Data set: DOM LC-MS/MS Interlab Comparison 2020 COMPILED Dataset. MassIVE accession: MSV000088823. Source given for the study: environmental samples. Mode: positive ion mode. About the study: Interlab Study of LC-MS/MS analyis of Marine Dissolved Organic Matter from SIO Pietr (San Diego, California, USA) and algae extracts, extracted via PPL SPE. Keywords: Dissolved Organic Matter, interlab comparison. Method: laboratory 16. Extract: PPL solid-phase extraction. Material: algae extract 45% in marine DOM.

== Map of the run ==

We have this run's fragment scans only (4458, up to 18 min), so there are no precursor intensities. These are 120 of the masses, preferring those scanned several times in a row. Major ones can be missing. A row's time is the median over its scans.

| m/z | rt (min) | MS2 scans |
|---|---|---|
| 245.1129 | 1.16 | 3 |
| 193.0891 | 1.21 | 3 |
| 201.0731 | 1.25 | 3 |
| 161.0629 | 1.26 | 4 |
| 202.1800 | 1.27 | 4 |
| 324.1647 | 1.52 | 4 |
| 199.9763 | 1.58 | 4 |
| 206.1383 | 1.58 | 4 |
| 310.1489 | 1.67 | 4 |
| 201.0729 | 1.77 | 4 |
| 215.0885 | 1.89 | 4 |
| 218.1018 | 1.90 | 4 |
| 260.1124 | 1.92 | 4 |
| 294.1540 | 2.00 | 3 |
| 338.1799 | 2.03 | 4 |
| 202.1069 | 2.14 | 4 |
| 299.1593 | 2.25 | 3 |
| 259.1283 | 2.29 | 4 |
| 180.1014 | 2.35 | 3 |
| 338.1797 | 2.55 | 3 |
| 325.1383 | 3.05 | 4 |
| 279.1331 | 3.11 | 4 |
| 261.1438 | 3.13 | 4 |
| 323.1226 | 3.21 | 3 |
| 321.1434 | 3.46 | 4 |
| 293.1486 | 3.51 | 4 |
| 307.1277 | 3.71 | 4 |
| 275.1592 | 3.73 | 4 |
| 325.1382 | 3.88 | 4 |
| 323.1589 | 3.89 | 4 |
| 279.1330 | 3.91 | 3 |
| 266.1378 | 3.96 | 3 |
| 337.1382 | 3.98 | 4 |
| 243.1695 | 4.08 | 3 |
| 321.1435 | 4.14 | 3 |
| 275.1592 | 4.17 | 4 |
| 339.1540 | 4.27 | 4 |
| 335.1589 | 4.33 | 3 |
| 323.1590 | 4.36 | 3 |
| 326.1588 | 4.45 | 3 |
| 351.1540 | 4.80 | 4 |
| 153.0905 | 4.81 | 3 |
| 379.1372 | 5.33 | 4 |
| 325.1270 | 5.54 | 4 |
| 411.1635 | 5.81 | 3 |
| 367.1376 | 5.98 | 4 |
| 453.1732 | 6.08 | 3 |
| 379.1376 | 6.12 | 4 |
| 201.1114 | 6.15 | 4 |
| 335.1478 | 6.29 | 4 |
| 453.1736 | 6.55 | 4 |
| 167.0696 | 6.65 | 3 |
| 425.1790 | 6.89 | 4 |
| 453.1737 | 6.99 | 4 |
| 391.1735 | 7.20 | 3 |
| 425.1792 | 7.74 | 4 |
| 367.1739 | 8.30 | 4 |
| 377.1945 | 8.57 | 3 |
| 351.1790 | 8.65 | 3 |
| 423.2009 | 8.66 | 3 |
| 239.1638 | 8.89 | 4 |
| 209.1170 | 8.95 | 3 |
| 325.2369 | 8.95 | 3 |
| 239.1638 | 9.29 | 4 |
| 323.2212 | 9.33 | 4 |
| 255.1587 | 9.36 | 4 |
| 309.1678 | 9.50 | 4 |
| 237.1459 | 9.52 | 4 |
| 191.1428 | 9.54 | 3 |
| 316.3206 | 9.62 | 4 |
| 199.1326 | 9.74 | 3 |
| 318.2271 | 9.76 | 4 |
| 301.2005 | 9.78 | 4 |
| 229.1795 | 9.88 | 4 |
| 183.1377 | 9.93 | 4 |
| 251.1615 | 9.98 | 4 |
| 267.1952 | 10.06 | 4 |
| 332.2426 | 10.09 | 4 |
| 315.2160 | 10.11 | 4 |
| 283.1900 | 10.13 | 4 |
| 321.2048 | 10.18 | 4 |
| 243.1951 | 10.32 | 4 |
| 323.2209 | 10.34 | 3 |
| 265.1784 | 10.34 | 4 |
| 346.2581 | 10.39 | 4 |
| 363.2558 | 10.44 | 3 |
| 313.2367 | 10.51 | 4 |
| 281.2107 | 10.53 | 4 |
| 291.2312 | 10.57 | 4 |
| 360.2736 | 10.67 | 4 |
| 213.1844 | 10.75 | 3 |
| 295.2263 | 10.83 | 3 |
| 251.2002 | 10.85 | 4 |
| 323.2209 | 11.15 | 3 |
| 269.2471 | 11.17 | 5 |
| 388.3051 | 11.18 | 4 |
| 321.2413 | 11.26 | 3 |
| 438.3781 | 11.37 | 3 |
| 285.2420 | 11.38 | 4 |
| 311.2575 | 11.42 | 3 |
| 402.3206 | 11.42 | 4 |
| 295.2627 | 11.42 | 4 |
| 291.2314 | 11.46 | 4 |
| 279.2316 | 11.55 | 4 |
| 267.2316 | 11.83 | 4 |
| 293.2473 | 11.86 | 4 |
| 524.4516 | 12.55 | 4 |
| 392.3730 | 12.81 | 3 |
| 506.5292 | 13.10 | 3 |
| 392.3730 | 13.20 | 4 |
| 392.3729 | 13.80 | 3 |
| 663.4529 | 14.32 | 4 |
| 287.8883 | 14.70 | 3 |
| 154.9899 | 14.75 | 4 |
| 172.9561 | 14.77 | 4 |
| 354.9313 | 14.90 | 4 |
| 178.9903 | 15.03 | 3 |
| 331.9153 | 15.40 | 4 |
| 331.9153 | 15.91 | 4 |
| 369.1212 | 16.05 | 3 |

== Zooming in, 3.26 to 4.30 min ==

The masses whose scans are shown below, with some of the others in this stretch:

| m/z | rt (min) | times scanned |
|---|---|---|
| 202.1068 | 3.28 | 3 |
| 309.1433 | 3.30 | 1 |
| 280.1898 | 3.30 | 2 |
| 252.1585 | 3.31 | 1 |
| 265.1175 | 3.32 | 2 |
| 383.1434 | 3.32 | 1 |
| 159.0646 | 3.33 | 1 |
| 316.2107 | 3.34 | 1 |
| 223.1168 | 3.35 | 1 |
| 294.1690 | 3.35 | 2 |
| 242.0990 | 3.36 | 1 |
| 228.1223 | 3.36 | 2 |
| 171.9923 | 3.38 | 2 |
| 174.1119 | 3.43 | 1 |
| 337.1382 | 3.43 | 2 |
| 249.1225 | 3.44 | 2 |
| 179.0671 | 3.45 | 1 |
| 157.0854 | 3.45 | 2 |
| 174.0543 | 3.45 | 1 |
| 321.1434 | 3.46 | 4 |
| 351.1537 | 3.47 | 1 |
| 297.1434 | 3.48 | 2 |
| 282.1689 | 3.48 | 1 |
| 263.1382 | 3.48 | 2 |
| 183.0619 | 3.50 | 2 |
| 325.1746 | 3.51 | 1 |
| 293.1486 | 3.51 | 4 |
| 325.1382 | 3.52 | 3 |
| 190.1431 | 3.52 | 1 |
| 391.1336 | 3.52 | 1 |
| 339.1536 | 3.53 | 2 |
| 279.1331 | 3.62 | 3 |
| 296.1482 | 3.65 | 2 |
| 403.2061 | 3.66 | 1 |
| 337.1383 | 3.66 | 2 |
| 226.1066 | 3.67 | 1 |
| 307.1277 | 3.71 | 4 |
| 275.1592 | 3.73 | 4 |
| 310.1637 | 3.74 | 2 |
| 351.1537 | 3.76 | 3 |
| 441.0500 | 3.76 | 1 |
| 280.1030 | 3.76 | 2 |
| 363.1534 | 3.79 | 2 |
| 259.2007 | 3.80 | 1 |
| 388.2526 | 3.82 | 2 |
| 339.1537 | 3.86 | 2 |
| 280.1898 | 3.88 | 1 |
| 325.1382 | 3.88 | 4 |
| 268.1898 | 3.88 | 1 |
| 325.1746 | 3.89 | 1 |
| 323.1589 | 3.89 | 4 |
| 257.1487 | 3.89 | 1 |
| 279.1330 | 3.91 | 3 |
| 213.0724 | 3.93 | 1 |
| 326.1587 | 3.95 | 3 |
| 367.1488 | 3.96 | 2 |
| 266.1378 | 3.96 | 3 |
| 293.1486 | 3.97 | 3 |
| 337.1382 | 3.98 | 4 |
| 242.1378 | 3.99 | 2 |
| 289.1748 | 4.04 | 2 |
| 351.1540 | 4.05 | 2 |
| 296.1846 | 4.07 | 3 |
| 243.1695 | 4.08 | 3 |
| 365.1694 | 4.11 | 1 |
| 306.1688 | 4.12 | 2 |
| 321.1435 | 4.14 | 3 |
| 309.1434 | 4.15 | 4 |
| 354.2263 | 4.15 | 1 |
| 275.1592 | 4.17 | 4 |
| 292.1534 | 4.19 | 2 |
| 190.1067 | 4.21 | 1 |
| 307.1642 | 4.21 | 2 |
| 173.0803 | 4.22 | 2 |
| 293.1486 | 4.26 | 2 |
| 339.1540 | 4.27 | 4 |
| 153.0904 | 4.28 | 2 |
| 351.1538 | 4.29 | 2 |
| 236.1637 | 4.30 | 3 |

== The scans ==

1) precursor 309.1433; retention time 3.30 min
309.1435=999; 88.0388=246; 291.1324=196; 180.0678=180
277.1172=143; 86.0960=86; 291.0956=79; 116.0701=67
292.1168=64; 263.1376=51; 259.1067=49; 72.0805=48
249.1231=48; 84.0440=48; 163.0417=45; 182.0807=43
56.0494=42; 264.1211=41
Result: Ion formula C15H21N2O5+; adduct and structure open. Confidence 0.98.
Fragment ions: m/z 56.0494 C3H6N+; m/z 72.0805 C4H10N+; m/z 84.0440 C4H6NO+; m/z 86.0960 C5H12N+; m/z 88.0388 C3H6NO2+; m/z 116.0701 C5H10NO2+; m/z 180.0678 C12H8N2+•; m/z 182.0807 C9H12NO3+; m/z 249.1231 C13H17N2O3+; m/z 259.1067 C14H15N2O3+; m/z 263.1376 C14H19N2O3+; m/z 277.1172 C14H17N2O4+; m/z 291.1324 C15H19N2O4+; m/z 292.1168 C15H18NO5+; m/z 309.1435 C15H21N2O5+ (precursor)

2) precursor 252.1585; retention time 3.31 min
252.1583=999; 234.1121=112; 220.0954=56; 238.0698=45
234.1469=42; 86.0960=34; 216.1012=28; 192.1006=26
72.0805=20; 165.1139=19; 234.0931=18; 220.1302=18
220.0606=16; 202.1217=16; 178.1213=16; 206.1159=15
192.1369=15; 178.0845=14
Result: Best ion formula, uncertain: C14H22NO3+. This scan alone may not settle the call.

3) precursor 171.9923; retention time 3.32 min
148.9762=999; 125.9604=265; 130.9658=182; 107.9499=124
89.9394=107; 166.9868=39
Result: Reads as inorganic or metal-containing ion. Confidence 0.80.

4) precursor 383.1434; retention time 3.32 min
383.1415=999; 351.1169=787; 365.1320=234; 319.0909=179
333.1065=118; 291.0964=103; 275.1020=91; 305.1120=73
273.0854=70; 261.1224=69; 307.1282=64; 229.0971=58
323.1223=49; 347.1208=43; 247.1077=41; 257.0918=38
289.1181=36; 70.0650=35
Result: Mass differences fit H2O to 365.1320, CH4O to 351.1169. Tentative formulas, best first: C17H23N2O8+ 0.75. If right, neutral C17H22N2O8, [M+H]+. Under C17H23N2O8+: peaks explained: 365.1320 C17H21N2O7+, 351.1169 C16H19N2O7+, 333.1065 C16H17N2O6+, 323.1223 C15H19N2O6+, 319.0909 C15H15N2O6+, 307.1282 C15H19N2O5+, 305.1120 C15H17N2O5+, 291.0964 C14H15N2O5+, 289.1181 C15H17N2O4+, 275.1020 C14H15N2O4+, 273.0854 C14H13N2O4+, 261.1224 C14H17N2O3+, 257.0918 C14H13N2O3+, 247.1077 C13H15N2O3+, 229.0971 C13H13N2O2+, 70.0650 C4H8N+.

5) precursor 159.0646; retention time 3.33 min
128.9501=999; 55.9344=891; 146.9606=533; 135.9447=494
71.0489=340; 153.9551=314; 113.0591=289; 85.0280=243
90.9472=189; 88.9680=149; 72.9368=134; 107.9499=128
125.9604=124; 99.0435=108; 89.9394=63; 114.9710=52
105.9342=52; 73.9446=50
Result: Best ion formula, uncertain: C7H11O4+. Possibly formed in the source. Much of the strong signal is not assigned to this ion.

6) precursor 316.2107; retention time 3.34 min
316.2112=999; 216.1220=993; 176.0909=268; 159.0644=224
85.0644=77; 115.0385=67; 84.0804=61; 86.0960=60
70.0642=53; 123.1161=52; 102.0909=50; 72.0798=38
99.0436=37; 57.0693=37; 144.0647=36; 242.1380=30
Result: [M+H]+ of C16H29NO5; best candidate, uncertain: COC(=O)CCC(=O)OCCN1C(C)(C)CC(O)CC1(C)C. Confidence 0.64.
Structure candidates for C16H29NO5 [M+H]+, most likely first: COC(=O)CCC(=O)OCCN1C(C)(C)CC(O)CC1(C)C 0.64; C=C(CC(=O)OC)OOCCN1C(C)(C)CC(O)CC1(C)C 0.06; COC(=O)CCC(=O)OCCN1C(C)(C)CCC(O)C1(C)C 0.03; something else 0.27
Fragment ions: m/z 70.0642 C4H8N+; m/z 84.0804 C5H10N+; m/z 85.0644 C5H9O+; m/z 86.0960 C5H12N+; m/z 102.0909 C5H12NO+; m/z 115.0385 C5H7O3+; m/z 123.1161 C9H15+; m/z 159.0644 C7H11O4+; m/z 176.0909 C7H14NO4+; m/z 216.1220 C10H18NO4+; m/z 316.2112 C16H30NO5+ (precursor)

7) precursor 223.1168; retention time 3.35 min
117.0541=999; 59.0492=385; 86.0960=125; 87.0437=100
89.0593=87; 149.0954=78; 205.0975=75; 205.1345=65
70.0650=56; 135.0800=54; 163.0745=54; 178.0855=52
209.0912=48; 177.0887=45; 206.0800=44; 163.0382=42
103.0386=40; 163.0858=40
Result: Low-mass fragments fit 117.0541 C5H9O3+, 89.0593 C4H9O2+, 87.0437 C4H7O2+, 86.0960 C5H12N+, 70.0650 C4H8N+, 59.0492 C3H7O+.

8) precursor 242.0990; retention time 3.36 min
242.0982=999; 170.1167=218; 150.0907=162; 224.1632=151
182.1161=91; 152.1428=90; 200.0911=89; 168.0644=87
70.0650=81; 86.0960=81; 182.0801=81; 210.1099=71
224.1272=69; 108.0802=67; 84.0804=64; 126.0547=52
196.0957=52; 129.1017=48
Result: Low-mass fragments fit 86.0960 C5H12N+, 84.0804 C5H10N+, 70.0650 C4H8N+.

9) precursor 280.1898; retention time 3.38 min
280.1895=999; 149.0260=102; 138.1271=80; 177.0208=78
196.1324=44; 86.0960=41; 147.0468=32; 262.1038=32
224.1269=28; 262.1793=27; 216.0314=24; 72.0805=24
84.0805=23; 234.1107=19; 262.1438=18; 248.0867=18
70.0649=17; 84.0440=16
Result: Best ion formula, uncertain: C16H26NO3+.

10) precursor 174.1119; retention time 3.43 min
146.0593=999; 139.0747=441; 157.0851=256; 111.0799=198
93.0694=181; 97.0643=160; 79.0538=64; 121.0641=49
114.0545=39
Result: C8H16NO3+; most likely C8H12O3 as [M+NH4]+. No structure assigned. Confidence 0.95.
Fragment ions: m/z 79.0538 C6H7+; m/z 93.0694 C7H9+; m/z 97.0643 C6H9O+; m/z 111.0799 C7H11O+; m/z 121.0641 C8H9O+; m/z 139.0747 C8H11O2+; m/z 157.0851 C8H13O3+

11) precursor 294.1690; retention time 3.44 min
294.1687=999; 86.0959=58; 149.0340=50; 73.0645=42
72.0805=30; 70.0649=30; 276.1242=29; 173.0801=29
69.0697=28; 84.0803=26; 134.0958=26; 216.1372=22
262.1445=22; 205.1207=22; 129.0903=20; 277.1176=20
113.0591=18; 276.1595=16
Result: Best ion formula, uncertain: C16H24NO4+. Confidence 0.65.
Fragment ions: m/z 69.0697 C5H9+; m/z 70.0649 C4H8N+; m/z 72.0805 C4H10N+; m/z 73.0645 C4H9O+; m/z 84.0803 C5H10N+; m/z 86.0959 C5H12N+; m/z 113.0591 C6H9O2+; m/z 129.0903 C7H13O2+; m/z 134.0958 C9H12N+; m/z 173.0801 C8H13O4+; m/z 216.1372 C14H18NO+; m/z 276.1595 C16H22NO3+; m/z 294.1687 C16H24NO4+ (precursor)

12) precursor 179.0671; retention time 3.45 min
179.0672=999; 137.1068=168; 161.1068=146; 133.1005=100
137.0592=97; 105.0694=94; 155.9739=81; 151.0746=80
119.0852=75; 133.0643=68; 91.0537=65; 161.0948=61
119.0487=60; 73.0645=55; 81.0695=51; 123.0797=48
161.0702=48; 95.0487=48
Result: Comes out with scan 10, and the two masses fit one molecule, C8H12O3, as [M+NH4]+ there and [M+Na]+ here. The ion is then C8H12NaO3+.

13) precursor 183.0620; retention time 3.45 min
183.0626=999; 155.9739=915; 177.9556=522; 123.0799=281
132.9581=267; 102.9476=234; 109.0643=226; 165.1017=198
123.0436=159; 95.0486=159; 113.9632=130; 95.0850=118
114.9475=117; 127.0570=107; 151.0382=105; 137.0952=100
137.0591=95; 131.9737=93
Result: No annotation.

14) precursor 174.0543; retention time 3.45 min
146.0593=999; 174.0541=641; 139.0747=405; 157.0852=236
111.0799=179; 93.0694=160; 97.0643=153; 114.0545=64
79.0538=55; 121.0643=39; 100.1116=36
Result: [M+H]+ of C10H7NO2; a weak lead is 2-quinolinecarboxylic acid, O=C(O)c1ccc2ccccc2n1 or something close to it.

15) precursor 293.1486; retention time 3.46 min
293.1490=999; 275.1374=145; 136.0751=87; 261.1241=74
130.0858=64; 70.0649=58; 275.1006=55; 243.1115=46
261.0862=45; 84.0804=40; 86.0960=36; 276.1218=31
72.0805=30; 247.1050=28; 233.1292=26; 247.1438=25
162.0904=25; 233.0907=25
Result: Best ion formula, uncertain: C15H21N2O4+. Possibly formed in the source. Confidence 0.84.
Fragment ions: m/z 70.0649 C4H8N+; m/z 72.0805 C4H10N+; m/z 84.0804 C5H10N+; m/z 86.0960 C5H12N+; m/z 130.0858 C6H12NO2+; m/z 136.0751 C8H10NO+; m/z 162.0904 C10H12NO+; m/z 233.0907 C12H13N2O3+; m/z 243.1115 C14H15N2O2+; m/z 247.1438 C14H19N2O2+; m/z 275.1374 C15H19N2O3+; m/z 276.1218 C15H18NO4+; m/z 293.1490 C15H21N2O4+ (precursor)

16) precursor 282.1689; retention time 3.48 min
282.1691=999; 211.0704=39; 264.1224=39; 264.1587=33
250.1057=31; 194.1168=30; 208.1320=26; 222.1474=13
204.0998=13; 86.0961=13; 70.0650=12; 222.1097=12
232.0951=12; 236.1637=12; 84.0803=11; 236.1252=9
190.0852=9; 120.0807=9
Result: C15H24NO4+; most likely C15H23NO4 as [M+H]+. No structure assigned.

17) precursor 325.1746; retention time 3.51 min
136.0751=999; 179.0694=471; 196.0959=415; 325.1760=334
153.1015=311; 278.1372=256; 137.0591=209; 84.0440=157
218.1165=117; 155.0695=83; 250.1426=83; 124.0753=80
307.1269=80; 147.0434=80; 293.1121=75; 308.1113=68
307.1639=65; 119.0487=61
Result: Best ion formula, uncertain: C16H25N2O5+. Confidence 0.82.
Fragment ions: m/z 84.0440 C4H6NO+; m/z 119.0487 C8H7O+; m/z 124.0753 C7H10NO+; m/z 136.0751 C8H10NO+; m/z 137.0591 C8H9O2+; m/z 147.0434 C9H7O2+; m/z 153.1015 C8H13N2O+; m/z 155.0695 C8H11O3+; m/z 179.0694 C10H11O3+; m/z 196.0959 C10H14NO3+; m/z 218.1165 C13H16NO2+; m/z 250.1426 C14H20NO3+; m/z 278.1372 C15H20NO4+; m/z 307.1639 C16H23N2O4+; m/z 325.1760 C16H25N2O5+ (precursor)

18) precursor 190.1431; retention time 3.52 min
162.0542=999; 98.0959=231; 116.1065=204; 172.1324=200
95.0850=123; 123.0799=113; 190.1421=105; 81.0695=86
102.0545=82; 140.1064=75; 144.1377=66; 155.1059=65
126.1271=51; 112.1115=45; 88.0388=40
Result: Best ion formula, uncertain: C9H20NO3+.

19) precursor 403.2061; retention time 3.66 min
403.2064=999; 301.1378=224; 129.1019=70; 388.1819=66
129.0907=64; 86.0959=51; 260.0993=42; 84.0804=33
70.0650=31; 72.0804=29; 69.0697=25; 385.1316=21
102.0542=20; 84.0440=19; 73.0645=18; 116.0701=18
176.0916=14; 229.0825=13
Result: Low-mass fragments fit 129.1019 C6H13N2O+, 129.0907 C7H13O2+, 116.0701 C5H10NO2+, 102.0542 C4H8NO2+, 86.0959 C5H12N+, 84.0804 C5H10N+, 84.0440 C4H6NO+, 73.0645 C4H9O+, 72.0804 C4H10N+, 70.0650 C4H8N+, 69.0697 C5H9+. Tentative formulas, best first: C18H31N2O8+ 0.20.

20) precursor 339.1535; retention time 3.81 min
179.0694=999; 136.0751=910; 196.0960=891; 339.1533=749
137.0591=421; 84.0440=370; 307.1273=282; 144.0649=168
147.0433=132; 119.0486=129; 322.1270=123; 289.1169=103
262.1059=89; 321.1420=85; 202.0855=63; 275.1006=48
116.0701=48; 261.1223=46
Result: Ion formula C16H23N2O6+; adduct and structure open. Confidence 1.00.
Fragment ions: m/z 84.0440 C4H6NO+; m/z 116.0701 C5H10NO2+; m/z 119.0486 C8H7O+; m/z 136.0751 C8H10NO+; m/z 137.0591 C8H9O2+; m/z 144.0649 C6H10NO3+; m/z 147.0433 C9H7O2+; m/z 179.0694 C10H11O3+; m/z 196.0960 C10H14NO3+; m/z 202.0855 C12H12NO2+; m/z 261.1223 C14H17N2O3+; m/z 262.1059 C14H16NO4+; m/z 289.1169 C15H17N2O4+; m/z 307.1273 C15H19N2O5+; m/z 322.1270 C16H20NO6+; m/z 339.1533 C16H23N2O6+ (precursor)

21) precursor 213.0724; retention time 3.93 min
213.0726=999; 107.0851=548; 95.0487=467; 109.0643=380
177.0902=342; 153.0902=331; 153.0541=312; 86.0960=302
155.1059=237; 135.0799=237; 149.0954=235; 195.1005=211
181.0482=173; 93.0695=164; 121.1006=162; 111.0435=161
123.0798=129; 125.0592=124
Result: No annotation.

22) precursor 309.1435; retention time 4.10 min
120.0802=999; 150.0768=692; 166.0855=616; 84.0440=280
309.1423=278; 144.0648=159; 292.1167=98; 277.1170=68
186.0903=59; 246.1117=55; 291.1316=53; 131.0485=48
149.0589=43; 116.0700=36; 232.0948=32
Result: C15H21N2O5+; most likely C15H20N2O5 as [M+H]+. No structure assigned. Confidence 0.96. Likely class: Carboxylic acids and derivatives.
Structure candidates for C15H20N2O5 [M+H]+, most likely first: COC(=O)C(N)CCC(=O)NC(Cc1ccccc1)C(=O)O (in silico) 0.16; something else 0.84
Fragment ions: m/z 84.0440 C4H6NO+; m/z 120.0802 C8H10N+; m/z 131.0485 C9H7O+; m/z 144.0648 C6H10NO3+; m/z 149.0589 C9H9O2+; m/z 166.0855 C9H12NO2+; m/z 186.0903 C12H12NO+; m/z 246.1117 C14H16NO3+; m/z 277.1170 C14H17N2O4+; m/z 292.1167 C15H18NO5+; m/z 309.1423 C15H21N2O5+ (precursor)

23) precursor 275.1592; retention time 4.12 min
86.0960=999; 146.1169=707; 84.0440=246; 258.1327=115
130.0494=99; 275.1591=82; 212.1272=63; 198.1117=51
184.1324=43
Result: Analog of gamma-Glutamylleucine (CC(C)CC(NC(=O)CCC(N)C(=O)O)C(=O)O); mass difference +14.0157, +CH2. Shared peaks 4, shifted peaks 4. Formula C12H22N2O5, [M+H]+. Probably one more CH2 (methylated form or homolog); the site is not known.
Fragment ions: m/z 84.0440 C4H6NO+; m/z 86.0960 C5H12N+; m/z 130.0494 C5H8NO3+; m/z 146.1169 C7H16NO2+; m/z 184.1324 C10H18NO2+; m/z 198.1117 C10H16NO3+; m/z 212.1272 C11H18NO3+; m/z 258.1327 C12H20NO5+; m/z 275.1591 C12H23N2O5+ (precursor)

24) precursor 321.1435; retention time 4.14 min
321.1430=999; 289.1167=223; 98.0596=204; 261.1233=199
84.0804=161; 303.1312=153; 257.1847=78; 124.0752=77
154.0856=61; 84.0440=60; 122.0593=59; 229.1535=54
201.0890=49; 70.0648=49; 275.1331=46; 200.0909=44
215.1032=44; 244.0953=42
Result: Best ion formula, uncertain: C16H21N2O5+. Confidence 0.85.
Fragment ions: m/z 70.0648 C4H8N+; m/z 84.0440 C4H6NO+; m/z 84.0804 C5H10N+; m/z 98.0596 C5H8NO+; m/z 122.0593 C7H8NO+; m/z 124.0752 C7H10NO+; m/z 154.0856 C8H12NO2+; m/z 200.0909 C9H14NO4+; m/z 244.0953 C14H14NO3+; m/z 261.1233 C14H17N2O3+; m/z 289.1167 C15H17N2O4+; m/z 321.1430 C16H21N2O5+ (precursor)

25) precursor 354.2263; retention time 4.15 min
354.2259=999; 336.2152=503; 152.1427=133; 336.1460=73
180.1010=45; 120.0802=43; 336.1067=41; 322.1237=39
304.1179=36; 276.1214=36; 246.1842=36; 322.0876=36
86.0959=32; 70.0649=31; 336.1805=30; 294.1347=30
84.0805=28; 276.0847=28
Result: [M+H]+ of C19H31NO5; a weak lead is CC(C)(C)c1ccc(CCCNC(C=O)C(O)C(O)C(O)CO)cc1 or something close to it. Confidence 0.67.
Fragment ions: m/z 70.0649 C4H8N+; m/z 84.0805 C5H10N+; m/z 86.0959 C5H12N+; m/z 120.0802 C8H10N+; m/z 152.1427 C10H18N+; m/z 180.1010 C10H14NO2+; m/z 246.1842 C16H24NO+; m/z 336.2152 C19H30NO4+; m/z 354.2259 C19H32NO5+ (precursor)

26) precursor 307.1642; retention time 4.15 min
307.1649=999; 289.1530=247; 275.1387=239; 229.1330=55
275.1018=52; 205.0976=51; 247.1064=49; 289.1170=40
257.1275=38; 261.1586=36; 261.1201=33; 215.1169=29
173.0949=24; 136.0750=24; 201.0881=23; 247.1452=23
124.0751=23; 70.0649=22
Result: Ion formula C16H23N2O4+; adduct and structure open. Confidence 0.99.
Fragment ions: m/z 70.0649 C4H8N+; m/z 124.0751 C7H10NO+; m/z 136.0750 C8H10NO+; m/z 173.0949 C12H13O+; m/z 215.1169 C13H15N2O+; m/z 229.1330 C14H17N2O+; m/z 247.1064 C13H15N2O3+; m/z 257.1275 C15H17N2O2+; m/z 261.1586 C15H21N2O2+; m/z 275.1387 C15H19N2O3+; m/z 289.1530 C16H21N2O3+; m/z 307.1649 C16H23N2O4+ (precursor)

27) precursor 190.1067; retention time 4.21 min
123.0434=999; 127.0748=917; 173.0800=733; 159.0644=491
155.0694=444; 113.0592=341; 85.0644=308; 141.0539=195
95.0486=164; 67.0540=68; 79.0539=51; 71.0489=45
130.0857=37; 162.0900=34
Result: C8H16NO4+; most likely C8H12O4 as [M+NH4]+. No structure assigned. Confidence 0.97.
Structure candidates for C8H12O4 [M+NH4]+, most likely first: methyl 5,5-dimethyl-2-oxooxolane-3-carboxylate, COC(=O)C1CC(C)(C)OC1=O 0.07; methyl (2R,3R)-2,3-dimethyl-5-oxooxolane-2-carboxylate, COC(=O)C1(C)OC(=O)CC1C 0.03; something else 0.90
Fragment ions: m/z 67.0540 C5H7+; m/z 71.0489 C4H7O+; m/z 79.0539 C6H7+; m/z 85.0644 C5H9O+; m/z 95.0486 C6H7O+; m/z 113.0592 C6H9O2+; m/z 123.0434 C7H7O2+; m/z 127.0748 C7H11O2+; m/z 141.0539 C7H9O3+; m/z 155.0694 C8H11O3+; m/z 159.0644 C7H11O4+; m/z 173.0800 C8H13O4+

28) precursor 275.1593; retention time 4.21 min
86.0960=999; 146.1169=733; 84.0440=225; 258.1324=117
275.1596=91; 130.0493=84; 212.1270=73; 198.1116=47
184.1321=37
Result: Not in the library, but it fragments like gamma-Glutamylleucine (CC(C)CC(NC(=O)CCC(N)C(=O)O)C(=O)O) offset by +14.0157 = +CH2. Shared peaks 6, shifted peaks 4. Ion C12H23N2O5+, neutral C12H22N2O5. Reads as one more CH2 (methylated form or homolog).
Fragment ions: m/z 84.0440 C4H6NO+; m/z 86.0960 C5H12N+; m/z 130.0493 C5H8NO3+; m/z 146.1169 C7H16NO2+; m/z 184.1321 C10H18NO2+; m/z 198.1116 C10H16NO3+; m/z 212.1270 C11H18NO3+; m/z 258.1324 C12H20NO5+; m/z 275.1596 C12H23N2O5+ (precursor)

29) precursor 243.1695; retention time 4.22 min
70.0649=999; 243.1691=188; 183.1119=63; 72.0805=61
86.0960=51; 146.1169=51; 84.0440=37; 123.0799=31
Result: C12H23N2O3+; most likely C12H22N2O3 as [M+H]+. No structure assigned. Confidence 0.95. Likely class: Carboxylic acids and derivatives.
Fragment ions: m/z 70.0649 C4H8N+; m/z 72.0805 C4H10N+; m/z 86.0960 C5H12N+; m/z 146.1169 C7H16NO2+; m/z 183.1119 C9H15N2O2+; m/z 243.1691 C12H23N2O3+ (precursor)

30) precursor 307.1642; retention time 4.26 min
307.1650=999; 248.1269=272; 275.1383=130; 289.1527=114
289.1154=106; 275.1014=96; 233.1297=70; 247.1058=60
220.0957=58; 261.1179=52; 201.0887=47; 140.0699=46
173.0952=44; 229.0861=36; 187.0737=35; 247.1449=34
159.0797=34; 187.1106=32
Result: Ion formula C16H23N2O4+; adduct and structure open. Confidence 0.99.
Fragment ions: m/z 140.0699 C7H10NO2+; m/z 159.0797 C11H11O+; m/z 173.0952 C12H13O+; m/z 187.1106 C13H15O+; m/z 220.0957 C12H14NO3+; m/z 229.0861 C14H13O3+; m/z 248.1269 C14H18NO3+; m/z 275.1383 C15H19N2O3+; m/z 307.1650 C16H23N2O4+ (precursor)

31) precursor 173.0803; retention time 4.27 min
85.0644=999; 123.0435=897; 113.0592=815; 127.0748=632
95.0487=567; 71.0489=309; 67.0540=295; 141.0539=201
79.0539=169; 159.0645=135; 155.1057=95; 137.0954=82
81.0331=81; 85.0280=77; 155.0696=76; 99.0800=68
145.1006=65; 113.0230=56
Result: Comes out with scan 27, and together they fit one molecule, C8H12O4, as [M+NH4]+ there and [M+H]+ here. The ion is then C8H13O4+.
Fragment ions: m/z 67.0540 C5H7+; m/z 71.0489 C4H7O+; m/z 79.0539 C6H7+; m/z 81.0331 C5H5O+; m/z 85.0280 C4H5O2+; m/z 85.0644 C5H9O+; m/z 95.0487 C6H7O+; m/z 99.0800 C6H11O+; m/z 113.0230 C5H5O3+; m/z 113.0592 C6H9O2+; m/z 123.0435 C7H7O2+; m/z 127.0748 C7H11O2+; m/z 141.0539 C7H9O3+; m/z 155.0696 C8H11O3+; m/z 159.0645 C7H11O4+

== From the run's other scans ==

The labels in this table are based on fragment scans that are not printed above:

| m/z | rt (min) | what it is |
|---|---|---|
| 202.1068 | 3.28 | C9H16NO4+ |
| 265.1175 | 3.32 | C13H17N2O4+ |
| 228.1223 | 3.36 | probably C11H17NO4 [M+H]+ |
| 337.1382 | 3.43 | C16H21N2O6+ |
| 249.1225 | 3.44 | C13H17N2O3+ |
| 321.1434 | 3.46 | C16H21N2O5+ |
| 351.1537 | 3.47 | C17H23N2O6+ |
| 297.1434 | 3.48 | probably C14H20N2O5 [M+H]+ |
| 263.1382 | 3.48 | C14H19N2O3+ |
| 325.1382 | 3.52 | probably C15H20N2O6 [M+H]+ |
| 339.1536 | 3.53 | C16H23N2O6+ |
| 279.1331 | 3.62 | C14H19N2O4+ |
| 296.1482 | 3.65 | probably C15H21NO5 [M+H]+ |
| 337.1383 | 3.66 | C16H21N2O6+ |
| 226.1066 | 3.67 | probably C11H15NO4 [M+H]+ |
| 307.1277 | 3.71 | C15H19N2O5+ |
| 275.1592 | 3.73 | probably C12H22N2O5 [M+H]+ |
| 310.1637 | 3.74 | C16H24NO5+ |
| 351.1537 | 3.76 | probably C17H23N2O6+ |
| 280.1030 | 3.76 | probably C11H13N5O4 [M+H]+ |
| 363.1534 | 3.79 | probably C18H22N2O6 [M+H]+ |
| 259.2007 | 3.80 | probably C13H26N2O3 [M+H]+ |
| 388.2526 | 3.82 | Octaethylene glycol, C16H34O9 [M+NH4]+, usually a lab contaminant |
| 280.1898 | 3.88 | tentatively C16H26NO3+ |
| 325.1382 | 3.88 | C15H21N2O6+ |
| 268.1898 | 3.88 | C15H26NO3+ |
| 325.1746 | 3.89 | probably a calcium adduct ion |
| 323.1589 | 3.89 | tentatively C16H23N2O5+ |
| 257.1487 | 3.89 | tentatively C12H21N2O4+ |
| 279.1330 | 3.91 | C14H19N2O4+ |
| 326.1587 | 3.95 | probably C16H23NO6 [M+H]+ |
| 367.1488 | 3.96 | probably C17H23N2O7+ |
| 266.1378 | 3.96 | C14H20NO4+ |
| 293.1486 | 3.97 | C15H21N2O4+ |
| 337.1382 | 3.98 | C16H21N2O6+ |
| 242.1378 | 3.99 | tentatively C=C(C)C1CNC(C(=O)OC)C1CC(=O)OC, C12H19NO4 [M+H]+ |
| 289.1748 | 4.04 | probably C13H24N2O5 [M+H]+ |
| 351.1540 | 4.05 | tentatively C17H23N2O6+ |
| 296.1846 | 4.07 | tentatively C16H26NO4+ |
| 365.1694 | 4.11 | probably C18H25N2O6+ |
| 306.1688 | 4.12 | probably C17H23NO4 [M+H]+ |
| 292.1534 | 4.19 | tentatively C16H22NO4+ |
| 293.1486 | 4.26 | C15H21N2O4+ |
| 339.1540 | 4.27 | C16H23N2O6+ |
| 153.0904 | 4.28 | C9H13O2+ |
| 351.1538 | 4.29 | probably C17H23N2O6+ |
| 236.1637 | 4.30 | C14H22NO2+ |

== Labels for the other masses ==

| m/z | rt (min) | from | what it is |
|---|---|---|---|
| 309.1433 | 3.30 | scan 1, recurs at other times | C15H21N2O5+ (perhaps background, or a peak's tail) |
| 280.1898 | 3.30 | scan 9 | tentatively C16H26NO3+ |
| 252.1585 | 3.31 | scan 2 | tentatively C14H22NO3+ |
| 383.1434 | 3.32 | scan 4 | unknown |
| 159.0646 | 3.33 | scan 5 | tentatively C7H11O4+ (the spectrum may be mixed) |
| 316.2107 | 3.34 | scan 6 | tentatively COC(=O)CCC(=O)OCCN1C(C)(C)CC(O)CC1(C)C, C16H29NO5 [M+H]+, usually a lab contaminant |
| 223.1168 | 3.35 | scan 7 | unknown |
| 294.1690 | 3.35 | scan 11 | tentatively C16H24NO4+ |
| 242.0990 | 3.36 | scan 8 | unknown |
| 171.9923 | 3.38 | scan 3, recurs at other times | probably an inorganic or metal-containing ion (perhaps background, or a peak's tail) |
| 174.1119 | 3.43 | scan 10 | probably C8H12O3 [M+NH4]+ |
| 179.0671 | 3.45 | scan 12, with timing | probably [M+Na]+ of the molecule that gives 174.1119 (C8H12O3) |
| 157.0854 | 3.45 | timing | probably [M+H]+ of the molecule that gives 174.1119 (C8H12O3) |
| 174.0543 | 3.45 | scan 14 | tentatively 2-quinolinecarboxylic acid or an isomer, C10H7NO2 [M+H]+ |
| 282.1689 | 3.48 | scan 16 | probably C15H23NO4 [M+H]+ |
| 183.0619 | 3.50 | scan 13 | unknown |
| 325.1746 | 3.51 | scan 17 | tentatively C16H25N2O5+ |
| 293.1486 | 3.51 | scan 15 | tentatively C15H21N2O4+ |
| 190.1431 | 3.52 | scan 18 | tentatively C9H20NO3+ |
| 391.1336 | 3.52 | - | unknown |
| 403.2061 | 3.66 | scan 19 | unknown |
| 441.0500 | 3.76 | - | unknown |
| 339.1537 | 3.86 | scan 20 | C16H23N2O6+ |
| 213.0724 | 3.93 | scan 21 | unknown |
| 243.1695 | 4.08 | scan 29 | probably C12H22N2O3 [M+H]+ |
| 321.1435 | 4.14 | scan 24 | tentatively C16H21N2O5+ |
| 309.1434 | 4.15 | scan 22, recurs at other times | probably C15H20N2O5 [M+H]+ (perhaps background, or a peak's tail) |
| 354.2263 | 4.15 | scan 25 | tentatively CC(C)(C)c1ccc(CCCNC(C=O)C(O)C(O)C(O)CO)cc1 or an isomer, C19H31NO5 [M+H]+ |
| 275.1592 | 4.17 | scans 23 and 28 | probably C12H22N2O5 [M+H]+ |
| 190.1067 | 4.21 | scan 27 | probably C8H12O4 [M+NH4]+ |
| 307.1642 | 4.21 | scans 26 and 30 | C16H23N2O4+ |
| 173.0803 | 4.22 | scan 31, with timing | probably [M+H]+ of the molecule that gives 190.1067 (C8H12O4) |

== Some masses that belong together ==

- At 3.43 min, 3 masses probably come from one molecule, C8H12O3: 174.1119 [M+NH4]+, 157.0854 [M+H]+ and 179.0671 [M+Na]+.
- At 4.21 min, 2 masses probably come from one molecule, C8H12O4: 190.1067 [M+NH4]+ and 173.0803 [M+H]+.